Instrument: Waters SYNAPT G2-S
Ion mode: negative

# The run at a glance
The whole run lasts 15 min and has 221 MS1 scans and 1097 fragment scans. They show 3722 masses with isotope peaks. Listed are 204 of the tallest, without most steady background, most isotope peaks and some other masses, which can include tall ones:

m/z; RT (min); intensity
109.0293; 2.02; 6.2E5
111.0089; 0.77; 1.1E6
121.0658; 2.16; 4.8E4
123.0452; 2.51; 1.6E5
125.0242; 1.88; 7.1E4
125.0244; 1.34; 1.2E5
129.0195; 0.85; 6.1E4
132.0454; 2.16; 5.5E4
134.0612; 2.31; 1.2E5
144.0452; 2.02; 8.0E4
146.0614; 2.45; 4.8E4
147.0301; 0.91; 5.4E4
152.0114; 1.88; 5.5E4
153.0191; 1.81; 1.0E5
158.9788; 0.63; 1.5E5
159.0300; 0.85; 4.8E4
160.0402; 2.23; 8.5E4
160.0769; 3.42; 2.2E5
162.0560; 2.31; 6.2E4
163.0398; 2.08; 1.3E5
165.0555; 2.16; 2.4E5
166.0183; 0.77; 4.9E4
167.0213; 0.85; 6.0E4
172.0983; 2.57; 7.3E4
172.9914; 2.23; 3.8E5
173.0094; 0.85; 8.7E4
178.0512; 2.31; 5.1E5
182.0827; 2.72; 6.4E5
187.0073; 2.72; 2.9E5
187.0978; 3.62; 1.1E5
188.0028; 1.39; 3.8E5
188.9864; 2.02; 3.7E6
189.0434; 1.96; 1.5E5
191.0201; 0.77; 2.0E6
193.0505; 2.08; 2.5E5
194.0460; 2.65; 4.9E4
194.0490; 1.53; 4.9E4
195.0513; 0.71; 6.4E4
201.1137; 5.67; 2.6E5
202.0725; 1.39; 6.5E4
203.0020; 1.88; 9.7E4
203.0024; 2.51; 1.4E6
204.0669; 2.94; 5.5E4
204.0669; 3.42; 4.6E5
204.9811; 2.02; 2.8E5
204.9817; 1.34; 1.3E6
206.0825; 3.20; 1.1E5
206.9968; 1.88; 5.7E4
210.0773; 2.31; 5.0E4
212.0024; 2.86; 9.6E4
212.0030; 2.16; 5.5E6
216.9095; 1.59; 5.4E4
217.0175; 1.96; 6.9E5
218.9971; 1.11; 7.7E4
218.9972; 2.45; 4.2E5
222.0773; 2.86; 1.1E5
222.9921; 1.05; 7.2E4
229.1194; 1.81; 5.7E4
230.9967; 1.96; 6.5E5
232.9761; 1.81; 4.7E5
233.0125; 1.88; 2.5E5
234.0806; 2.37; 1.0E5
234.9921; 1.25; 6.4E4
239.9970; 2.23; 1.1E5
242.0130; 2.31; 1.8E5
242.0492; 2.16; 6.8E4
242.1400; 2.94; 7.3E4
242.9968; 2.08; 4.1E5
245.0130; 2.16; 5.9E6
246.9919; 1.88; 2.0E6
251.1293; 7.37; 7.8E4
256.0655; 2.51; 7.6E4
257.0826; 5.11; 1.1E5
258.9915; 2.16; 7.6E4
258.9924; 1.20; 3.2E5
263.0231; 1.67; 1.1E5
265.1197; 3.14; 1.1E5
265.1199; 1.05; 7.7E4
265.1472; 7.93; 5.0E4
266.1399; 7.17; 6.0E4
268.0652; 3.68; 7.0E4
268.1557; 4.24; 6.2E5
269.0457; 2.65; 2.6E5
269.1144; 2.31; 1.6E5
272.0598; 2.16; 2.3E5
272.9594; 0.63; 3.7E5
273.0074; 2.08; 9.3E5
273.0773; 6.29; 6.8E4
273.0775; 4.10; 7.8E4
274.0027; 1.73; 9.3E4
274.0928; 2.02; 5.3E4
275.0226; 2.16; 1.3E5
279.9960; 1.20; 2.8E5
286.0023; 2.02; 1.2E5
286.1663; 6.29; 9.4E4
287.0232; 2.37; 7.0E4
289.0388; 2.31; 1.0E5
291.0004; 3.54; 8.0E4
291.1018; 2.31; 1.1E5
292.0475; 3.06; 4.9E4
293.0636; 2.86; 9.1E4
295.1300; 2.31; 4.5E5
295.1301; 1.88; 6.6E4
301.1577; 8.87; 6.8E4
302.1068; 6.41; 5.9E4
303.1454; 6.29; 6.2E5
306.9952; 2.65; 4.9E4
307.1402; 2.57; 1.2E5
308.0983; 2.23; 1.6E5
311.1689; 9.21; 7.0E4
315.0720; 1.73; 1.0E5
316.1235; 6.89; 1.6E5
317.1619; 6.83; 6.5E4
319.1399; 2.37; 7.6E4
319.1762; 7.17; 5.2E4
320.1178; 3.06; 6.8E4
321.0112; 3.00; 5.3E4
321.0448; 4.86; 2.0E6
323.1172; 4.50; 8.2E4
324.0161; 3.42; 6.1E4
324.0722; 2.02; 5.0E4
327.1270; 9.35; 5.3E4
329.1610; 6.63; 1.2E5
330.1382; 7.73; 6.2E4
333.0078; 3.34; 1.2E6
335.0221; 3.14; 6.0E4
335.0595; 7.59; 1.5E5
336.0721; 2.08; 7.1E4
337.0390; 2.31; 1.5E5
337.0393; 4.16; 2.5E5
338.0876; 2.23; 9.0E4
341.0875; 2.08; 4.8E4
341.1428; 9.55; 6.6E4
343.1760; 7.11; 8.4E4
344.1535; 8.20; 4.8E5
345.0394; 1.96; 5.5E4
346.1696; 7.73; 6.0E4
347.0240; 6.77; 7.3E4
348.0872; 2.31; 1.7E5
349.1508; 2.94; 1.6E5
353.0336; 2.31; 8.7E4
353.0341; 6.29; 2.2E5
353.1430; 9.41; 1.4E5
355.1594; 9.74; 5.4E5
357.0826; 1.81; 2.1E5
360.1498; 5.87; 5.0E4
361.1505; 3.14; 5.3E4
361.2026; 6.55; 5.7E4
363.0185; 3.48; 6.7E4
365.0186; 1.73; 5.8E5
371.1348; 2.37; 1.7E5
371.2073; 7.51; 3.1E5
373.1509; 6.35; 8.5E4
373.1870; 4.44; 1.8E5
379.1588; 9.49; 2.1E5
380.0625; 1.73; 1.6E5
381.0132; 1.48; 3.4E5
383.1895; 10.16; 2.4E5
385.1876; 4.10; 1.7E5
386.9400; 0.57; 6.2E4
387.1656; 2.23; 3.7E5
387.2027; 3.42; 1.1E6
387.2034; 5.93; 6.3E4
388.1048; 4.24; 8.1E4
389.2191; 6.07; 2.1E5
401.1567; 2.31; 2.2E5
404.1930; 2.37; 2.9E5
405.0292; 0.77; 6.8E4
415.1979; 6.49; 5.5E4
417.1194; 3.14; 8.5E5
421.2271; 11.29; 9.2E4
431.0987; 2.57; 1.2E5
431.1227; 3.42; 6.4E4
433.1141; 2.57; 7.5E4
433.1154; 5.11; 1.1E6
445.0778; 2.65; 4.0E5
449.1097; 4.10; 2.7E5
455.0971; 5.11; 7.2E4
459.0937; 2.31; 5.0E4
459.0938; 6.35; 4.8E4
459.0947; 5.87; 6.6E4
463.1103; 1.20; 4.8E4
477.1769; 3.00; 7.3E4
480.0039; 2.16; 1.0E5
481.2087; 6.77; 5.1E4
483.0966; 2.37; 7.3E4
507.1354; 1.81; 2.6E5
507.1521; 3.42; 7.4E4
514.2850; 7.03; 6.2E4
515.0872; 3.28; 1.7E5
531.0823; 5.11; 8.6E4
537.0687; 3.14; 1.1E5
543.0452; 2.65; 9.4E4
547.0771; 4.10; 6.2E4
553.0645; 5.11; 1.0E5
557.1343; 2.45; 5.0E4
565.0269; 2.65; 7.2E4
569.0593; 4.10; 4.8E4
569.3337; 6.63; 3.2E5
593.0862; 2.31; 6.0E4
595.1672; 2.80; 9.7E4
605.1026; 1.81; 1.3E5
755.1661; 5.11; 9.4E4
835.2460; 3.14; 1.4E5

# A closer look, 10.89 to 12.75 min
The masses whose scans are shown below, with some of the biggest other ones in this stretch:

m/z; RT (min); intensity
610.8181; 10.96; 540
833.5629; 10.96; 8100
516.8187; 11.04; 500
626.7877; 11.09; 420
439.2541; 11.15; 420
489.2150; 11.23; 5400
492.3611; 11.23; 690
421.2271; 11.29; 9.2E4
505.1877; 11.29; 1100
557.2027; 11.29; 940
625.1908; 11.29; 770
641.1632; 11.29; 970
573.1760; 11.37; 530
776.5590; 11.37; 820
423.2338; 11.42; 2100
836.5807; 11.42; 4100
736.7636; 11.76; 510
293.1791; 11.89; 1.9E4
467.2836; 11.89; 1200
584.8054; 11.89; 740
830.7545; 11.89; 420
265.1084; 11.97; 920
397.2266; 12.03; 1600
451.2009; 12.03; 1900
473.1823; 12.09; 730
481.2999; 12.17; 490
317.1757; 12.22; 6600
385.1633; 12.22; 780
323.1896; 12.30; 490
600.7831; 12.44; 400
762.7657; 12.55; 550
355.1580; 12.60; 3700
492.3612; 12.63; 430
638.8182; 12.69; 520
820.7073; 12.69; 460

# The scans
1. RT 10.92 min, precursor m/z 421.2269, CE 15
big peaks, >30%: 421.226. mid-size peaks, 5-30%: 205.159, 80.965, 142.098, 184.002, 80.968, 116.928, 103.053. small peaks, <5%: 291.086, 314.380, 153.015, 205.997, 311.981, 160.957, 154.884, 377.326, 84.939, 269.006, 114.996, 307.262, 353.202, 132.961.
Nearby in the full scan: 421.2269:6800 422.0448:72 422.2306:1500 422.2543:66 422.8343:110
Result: The ion is C20H37O7S-. This scan alone may not settle the call.

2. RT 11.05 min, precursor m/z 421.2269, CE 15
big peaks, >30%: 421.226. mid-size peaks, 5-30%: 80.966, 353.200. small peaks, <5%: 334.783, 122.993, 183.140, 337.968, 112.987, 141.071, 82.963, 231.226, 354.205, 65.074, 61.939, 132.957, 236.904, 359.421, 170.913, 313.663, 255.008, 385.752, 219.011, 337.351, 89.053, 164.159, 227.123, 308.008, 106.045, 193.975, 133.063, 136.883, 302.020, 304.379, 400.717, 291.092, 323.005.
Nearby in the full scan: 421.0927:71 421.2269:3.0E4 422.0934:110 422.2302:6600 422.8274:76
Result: [M-H]- of C20H38O7S; best candidate, uncertain: Docusate, CCCCC(CC)COC(=O)CC(C(=O)OCC(CC)CCCC)S(=O)(=O)O. Class: Fatty Acyls.
Ranked candidates for C20H38O7S [M-H]-:
Docusate, CCCCC(CC)COC(=O)CC(C(=O)OCC(CC)CCCC)S(=O)(=O)O 0.56
other 0.44

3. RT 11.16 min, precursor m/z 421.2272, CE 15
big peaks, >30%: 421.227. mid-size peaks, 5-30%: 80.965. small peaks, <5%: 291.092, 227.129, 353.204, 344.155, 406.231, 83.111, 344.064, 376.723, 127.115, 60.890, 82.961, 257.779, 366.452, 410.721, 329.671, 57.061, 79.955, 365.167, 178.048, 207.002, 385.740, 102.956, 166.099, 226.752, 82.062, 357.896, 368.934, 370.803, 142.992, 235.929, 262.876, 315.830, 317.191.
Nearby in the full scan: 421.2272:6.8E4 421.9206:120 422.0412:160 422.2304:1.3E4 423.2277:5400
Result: [M-H]- of C20H38O7S; best candidate, uncertain: Docusate, CCCCC(CC)COC(=O)CC(C(=O)OCC(CC)CCCC)S(=O)(=O)O. Class: Fatty Acyls.
Ranked candidates for C20H38O7S [M-H]-:
Docusate, CCCCC(CC)COC(=O)CC(C(=O)OCC(CC)CCCC)S(=O)(=O)O 0.56
1,4-di(octan-2-yloxy)-1,4-dioxobutane-2-sulfonic acid, CCCCCCC(C)OC(=O)CC(C(=O)OC(C)CCCCCC)S(=O)(=O)O 0.04
1,4-dioctoxy-1,4-dioxobutane-2-sulfonic acid, CCCCCCCCOC(=O)CC(C(=O)OCCCCCCCC)S(=O)(=O)O 0.03
other 0.37

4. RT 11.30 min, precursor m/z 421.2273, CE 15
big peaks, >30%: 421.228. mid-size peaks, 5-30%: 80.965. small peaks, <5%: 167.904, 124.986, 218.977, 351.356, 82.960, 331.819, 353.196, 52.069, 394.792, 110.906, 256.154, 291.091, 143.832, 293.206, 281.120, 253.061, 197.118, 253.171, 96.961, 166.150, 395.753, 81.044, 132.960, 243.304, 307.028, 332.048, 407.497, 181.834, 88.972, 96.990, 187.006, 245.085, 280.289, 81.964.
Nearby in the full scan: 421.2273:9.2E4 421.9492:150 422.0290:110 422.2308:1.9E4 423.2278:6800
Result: Ion C20H37O7S-, likely [M-H]- of C20H38O7S; structure open. Class: Fatty Acyls.
Ranked candidates for C20H38O7S [M-H]-:
Docusate, CCCCC(CC)COC(=O)CC(C(=O)OCC(CC)CCCC)S(=O)(=O)O 0.32
1,4-dioctoxy-1,4-dioxobutane-2-sulfonic acid, CCCCCCCCOC(=O)CC(C(=O)OCCCCCCCC)S(=O)(=O)O 0.09
1,4-di(octan-2-yloxy)-1,4-dioxobutane-2-sulfonic acid, CCCCCCC(C)OC(=O)CC(C(=O)OC(C)CCCCCC)S(=O)(=O)O 0.05
1,4-di(octan-3-yloxy)-1,4-dioxobutane-2-sulfonic acid, CCCCCC(CC)OC(=O)CC(C(=O)OC(CC)CCCCC)S(=O)(=O)O 0.04
4-hexadecoxy-4-oxo-2-sulfobutanoic acid, CCCCCCCCCCCCCCCCOC(=O)CC(C(=O)O)S(=O)(=O)O 0.04
other 0.46

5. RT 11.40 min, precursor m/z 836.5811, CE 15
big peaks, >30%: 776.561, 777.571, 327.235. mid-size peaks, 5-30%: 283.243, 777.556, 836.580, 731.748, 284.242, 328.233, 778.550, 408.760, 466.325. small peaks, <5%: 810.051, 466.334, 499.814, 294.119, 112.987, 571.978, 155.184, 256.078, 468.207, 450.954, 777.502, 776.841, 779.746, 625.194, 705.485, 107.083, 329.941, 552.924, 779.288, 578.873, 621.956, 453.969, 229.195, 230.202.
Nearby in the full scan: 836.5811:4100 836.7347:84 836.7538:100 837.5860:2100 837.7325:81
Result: Precursor loses C2H4O2 to 776.561. Likely the lipid PE O-40:6 (C45H80NO7P, [M+CH3COO]-).

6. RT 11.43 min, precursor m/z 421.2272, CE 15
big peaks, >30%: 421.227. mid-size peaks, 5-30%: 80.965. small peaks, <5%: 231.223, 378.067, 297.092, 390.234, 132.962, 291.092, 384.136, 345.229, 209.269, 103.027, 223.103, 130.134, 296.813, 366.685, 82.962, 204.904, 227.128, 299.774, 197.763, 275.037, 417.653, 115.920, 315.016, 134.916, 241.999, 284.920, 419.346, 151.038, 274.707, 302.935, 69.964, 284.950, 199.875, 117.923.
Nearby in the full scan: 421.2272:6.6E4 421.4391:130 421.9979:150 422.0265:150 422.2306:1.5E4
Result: [M-H]- of C20H38O7S; best candidate, uncertain: Docusate, CCCCC(CC)COC(=O)CC(C(=O)OCC(CC)CCCC)S(=O)(=O)O. Class: Fatty Acyls.
Ranked candidates for C20H38O7S [M-H]-:
Docusate, CCCCC(CC)COC(=O)CC(C(=O)OCC(CC)CCCC)S(=O)(=O)O 0.56
1,4-dioctoxy-1,4-dioxobutane-2-sulfonic acid, CCCCCCCCOC(=O)CC(C(=O)OCCCCCCCC)S(=O)(=O)O 0.07
1,4-di(octan-2-yloxy)-1,4-dioxobutane-2-sulfonic acid, CCCCCCC(C)OC(=O)CC(C(=O)OC(C)CCCCCC)S(=O)(=O)O 0.06
other 0.31

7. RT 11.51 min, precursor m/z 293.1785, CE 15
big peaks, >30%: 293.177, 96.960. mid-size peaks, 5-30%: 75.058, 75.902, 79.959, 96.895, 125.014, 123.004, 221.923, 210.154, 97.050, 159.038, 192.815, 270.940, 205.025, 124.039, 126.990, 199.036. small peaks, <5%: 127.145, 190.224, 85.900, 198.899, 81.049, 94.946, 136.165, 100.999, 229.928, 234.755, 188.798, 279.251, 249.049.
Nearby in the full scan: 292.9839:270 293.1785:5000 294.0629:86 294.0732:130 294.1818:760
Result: Best ion formula, uncertain: C14H29O4S-.

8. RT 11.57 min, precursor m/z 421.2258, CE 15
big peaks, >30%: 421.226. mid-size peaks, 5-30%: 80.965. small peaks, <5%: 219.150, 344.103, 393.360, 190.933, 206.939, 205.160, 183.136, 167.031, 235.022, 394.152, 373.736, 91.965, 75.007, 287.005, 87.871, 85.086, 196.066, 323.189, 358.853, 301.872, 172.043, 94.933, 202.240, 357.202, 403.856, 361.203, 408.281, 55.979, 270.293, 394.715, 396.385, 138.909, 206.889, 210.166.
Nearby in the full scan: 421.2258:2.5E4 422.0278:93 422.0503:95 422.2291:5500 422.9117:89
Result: [M-H]- of C20H38O7S; best candidate, uncertain: Docusate, CCCCC(CC)COC(=O)CC(C(=O)OCC(CC)CCCC)S(=O)(=O)O.

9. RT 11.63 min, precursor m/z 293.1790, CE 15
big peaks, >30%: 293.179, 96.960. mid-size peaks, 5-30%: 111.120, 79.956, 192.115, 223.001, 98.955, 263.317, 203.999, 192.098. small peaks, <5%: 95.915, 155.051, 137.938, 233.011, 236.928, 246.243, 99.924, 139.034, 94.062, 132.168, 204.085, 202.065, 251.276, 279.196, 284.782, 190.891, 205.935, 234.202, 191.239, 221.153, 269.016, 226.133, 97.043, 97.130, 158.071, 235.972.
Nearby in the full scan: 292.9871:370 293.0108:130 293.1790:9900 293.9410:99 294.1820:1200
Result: [M-H]- of C14H30O4S; a weak lead is Myristyl sulfate, CCCCCCCCCCCCCCOS(=O)(=O)O or something close to it. Class: Organic sulfuric acids and derivatives.

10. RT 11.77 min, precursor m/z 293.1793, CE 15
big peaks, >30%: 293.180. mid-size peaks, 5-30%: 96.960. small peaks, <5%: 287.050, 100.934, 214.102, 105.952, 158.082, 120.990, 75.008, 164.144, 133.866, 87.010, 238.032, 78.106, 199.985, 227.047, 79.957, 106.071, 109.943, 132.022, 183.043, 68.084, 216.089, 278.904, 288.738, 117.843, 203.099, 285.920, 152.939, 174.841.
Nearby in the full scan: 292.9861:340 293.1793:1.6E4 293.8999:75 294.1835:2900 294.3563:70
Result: Ion C14H29O4S-, likely [M-H]- of C14H30O4S; structure open. Class: Organic sulfuric acids and derivatives.
Ranked candidates for C14H30O4S [M-H]-:
sodium-tetradecyl-sulfate, CCCCC(CC)CCC(CC(C)C)OS(=O)(=O)O 0.23
Myristyl sulfate, CCCCCCCCCCCCCCOS(=O)(=O)O 0.22
7-methyltridecyl hydrogen sulfate, CCCCCCC(C)CCCCCCOS(=O)(=O)O 0.07
12-methyltridecyl hydrogen sulfate, CC(C)CCCCCCCCCCCOS(=O)(=O)O 0.06
3-methyltridecyl hydrogen sulfate, CCCCCCCCCCC(C)CCOS(=O)(=O)O 0.04
other 0.38

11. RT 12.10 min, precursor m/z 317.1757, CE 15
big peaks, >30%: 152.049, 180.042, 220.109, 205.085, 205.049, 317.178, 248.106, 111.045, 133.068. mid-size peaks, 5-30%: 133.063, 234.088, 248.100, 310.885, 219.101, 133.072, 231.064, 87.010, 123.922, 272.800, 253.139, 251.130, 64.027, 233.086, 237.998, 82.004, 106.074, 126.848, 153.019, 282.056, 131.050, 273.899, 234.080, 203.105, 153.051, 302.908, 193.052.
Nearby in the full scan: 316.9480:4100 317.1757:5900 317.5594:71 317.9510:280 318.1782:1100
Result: Best ion formula, uncertain: C19H25O4-.

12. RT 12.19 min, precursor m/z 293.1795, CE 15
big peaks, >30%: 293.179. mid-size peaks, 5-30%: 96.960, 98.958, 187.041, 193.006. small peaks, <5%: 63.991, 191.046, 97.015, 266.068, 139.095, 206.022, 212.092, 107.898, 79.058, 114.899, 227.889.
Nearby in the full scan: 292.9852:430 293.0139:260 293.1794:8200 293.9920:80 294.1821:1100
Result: Ion C14H29O4S-, likely [M-H]- of C14H30O4S; structure open.

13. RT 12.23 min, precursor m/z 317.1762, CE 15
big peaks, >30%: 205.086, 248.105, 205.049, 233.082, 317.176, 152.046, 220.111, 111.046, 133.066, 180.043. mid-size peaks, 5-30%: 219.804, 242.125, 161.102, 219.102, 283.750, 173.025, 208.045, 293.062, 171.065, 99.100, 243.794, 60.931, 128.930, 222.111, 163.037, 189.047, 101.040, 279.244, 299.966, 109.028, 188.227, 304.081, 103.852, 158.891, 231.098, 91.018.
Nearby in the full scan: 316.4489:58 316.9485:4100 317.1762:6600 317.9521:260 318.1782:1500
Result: Best ion formula, uncertain: C19H25O4-.
Ranked candidates for C19H26O4 [M-H]-:
Cohulupone, CC(C)=CCC1(CC=C(C)C)C(=O)C(=O)C(C(=O)C(C)C)C1=O 0.29
CCC(=O)c1c(O)cc(O)c(CC=C(C)CCC=C(C)C)c1O 0.08
other 0.63

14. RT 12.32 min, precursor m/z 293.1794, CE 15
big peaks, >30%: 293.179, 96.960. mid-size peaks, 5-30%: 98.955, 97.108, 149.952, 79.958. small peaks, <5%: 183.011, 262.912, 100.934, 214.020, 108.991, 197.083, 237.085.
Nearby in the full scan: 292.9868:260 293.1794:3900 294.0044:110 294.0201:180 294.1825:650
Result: [M-H]- of C14H30O4S; a weak lead is Myristyl sulfate, CCCCCCCCCCCCCCOS(=O)(=O)O or something close to it. Class: Organic sulfuric acids and derivatives.

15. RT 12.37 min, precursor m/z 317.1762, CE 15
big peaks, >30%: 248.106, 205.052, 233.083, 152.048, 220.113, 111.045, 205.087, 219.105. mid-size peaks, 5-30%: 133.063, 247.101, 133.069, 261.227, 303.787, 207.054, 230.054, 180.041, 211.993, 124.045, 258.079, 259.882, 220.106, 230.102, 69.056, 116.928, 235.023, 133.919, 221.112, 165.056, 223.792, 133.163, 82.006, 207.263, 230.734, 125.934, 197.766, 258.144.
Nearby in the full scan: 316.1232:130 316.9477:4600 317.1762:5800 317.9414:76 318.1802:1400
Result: Ion C19H25O4-, likely [M-H]- of C19H26O4; structure open. Some main peaks are unassigned, so the spectrum may be mixed.

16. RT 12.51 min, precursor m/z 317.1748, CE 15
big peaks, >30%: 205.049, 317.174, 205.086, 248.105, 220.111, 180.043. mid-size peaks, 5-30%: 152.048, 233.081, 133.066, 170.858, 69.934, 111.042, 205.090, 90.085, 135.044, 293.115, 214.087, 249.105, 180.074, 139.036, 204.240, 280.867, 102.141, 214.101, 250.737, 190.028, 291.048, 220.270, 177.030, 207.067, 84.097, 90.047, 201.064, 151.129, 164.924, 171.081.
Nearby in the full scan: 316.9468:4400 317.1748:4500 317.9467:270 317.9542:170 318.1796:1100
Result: Ion C19H25O4-, likely [M-H]- of C19H26O4; structure open. This scan alone may not settle the call. The spectrum may be mixed.
Ranked candidates for C19H26O4 [M-H]-:
Cohulupone, CC(C)=CCC1(CC=C(C)C)C(=O)C(=O)C(C(=O)C(C)C)C1=O 0.15
CC(C)=CCC1(CC=C(C)C)C(=O)C(O)=C(C(=O)C(C)C)C1=O 0.04
other 0.81

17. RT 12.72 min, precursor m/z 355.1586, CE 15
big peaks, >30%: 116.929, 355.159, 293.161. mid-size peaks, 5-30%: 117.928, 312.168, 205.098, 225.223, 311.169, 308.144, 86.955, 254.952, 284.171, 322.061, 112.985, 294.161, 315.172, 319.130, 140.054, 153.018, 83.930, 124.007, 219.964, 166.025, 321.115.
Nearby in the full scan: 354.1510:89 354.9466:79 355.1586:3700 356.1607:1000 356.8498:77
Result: Precursor loses CO2 to 311.169. No confident formula. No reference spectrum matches.

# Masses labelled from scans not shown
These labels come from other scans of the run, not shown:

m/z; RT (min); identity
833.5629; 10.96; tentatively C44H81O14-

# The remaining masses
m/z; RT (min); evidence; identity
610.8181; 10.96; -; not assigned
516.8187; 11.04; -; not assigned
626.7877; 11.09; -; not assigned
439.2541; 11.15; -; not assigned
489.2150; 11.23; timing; probably [M-H+HCOONa]- of the molecule that gives 421.2271 (tentatively Docusate), usually a lab contaminant
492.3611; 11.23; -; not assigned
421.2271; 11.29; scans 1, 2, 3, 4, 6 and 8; tentatively Docusate, C20H38O7S [M-H]-, usually a lab contaminant
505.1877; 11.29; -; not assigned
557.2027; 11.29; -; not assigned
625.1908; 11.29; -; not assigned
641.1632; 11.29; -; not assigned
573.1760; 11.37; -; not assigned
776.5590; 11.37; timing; probably [M-H]- of the molecule that gives 836.5807 (likely PE O-40:6)
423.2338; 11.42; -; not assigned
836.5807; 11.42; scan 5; likely PE O-40:6, C45H80NO7P [M+CH3COO]-
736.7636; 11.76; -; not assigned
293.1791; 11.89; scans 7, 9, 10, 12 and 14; tentatively Myristyl sulfate or an isomer, C14H30O4S [M-H]-, usually a lab contaminant
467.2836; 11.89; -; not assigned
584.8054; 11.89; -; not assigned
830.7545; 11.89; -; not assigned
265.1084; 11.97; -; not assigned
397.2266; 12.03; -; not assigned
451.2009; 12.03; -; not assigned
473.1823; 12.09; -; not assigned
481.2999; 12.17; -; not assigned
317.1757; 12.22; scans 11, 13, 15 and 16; probably C19H26O4 [M-H]- (the spectrum may be mixed)
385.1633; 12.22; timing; probably [M-H+HCOONa]- of the molecule that gives 317.1757 (C19H26O4)
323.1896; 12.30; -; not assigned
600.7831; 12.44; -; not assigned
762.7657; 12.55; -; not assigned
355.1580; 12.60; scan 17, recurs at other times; not assigned (perhaps background, or a peak's tail)
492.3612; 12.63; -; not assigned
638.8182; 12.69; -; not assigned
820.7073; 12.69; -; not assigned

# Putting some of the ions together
- At 11.29 min, 2 masses probably come from one molecule, tentatively Docusate (C20H38O7S), usually a lab contaminant: 421.2271 [M-H]- and 489.2150 [M-H+HCOONa]-.
- At 11.42 min, 2 masses probably come from one molecule, likely PE O-40:6 (C45H80NO7P): 836.5807 [M+CH3COO]- and 776.5590 [M-H]-.
- At 12.22 min, 2 masses probably come from one molecule, C19H26O4: 317.1757 [M-H]- and 385.1633 [M-H+HCOONa]-.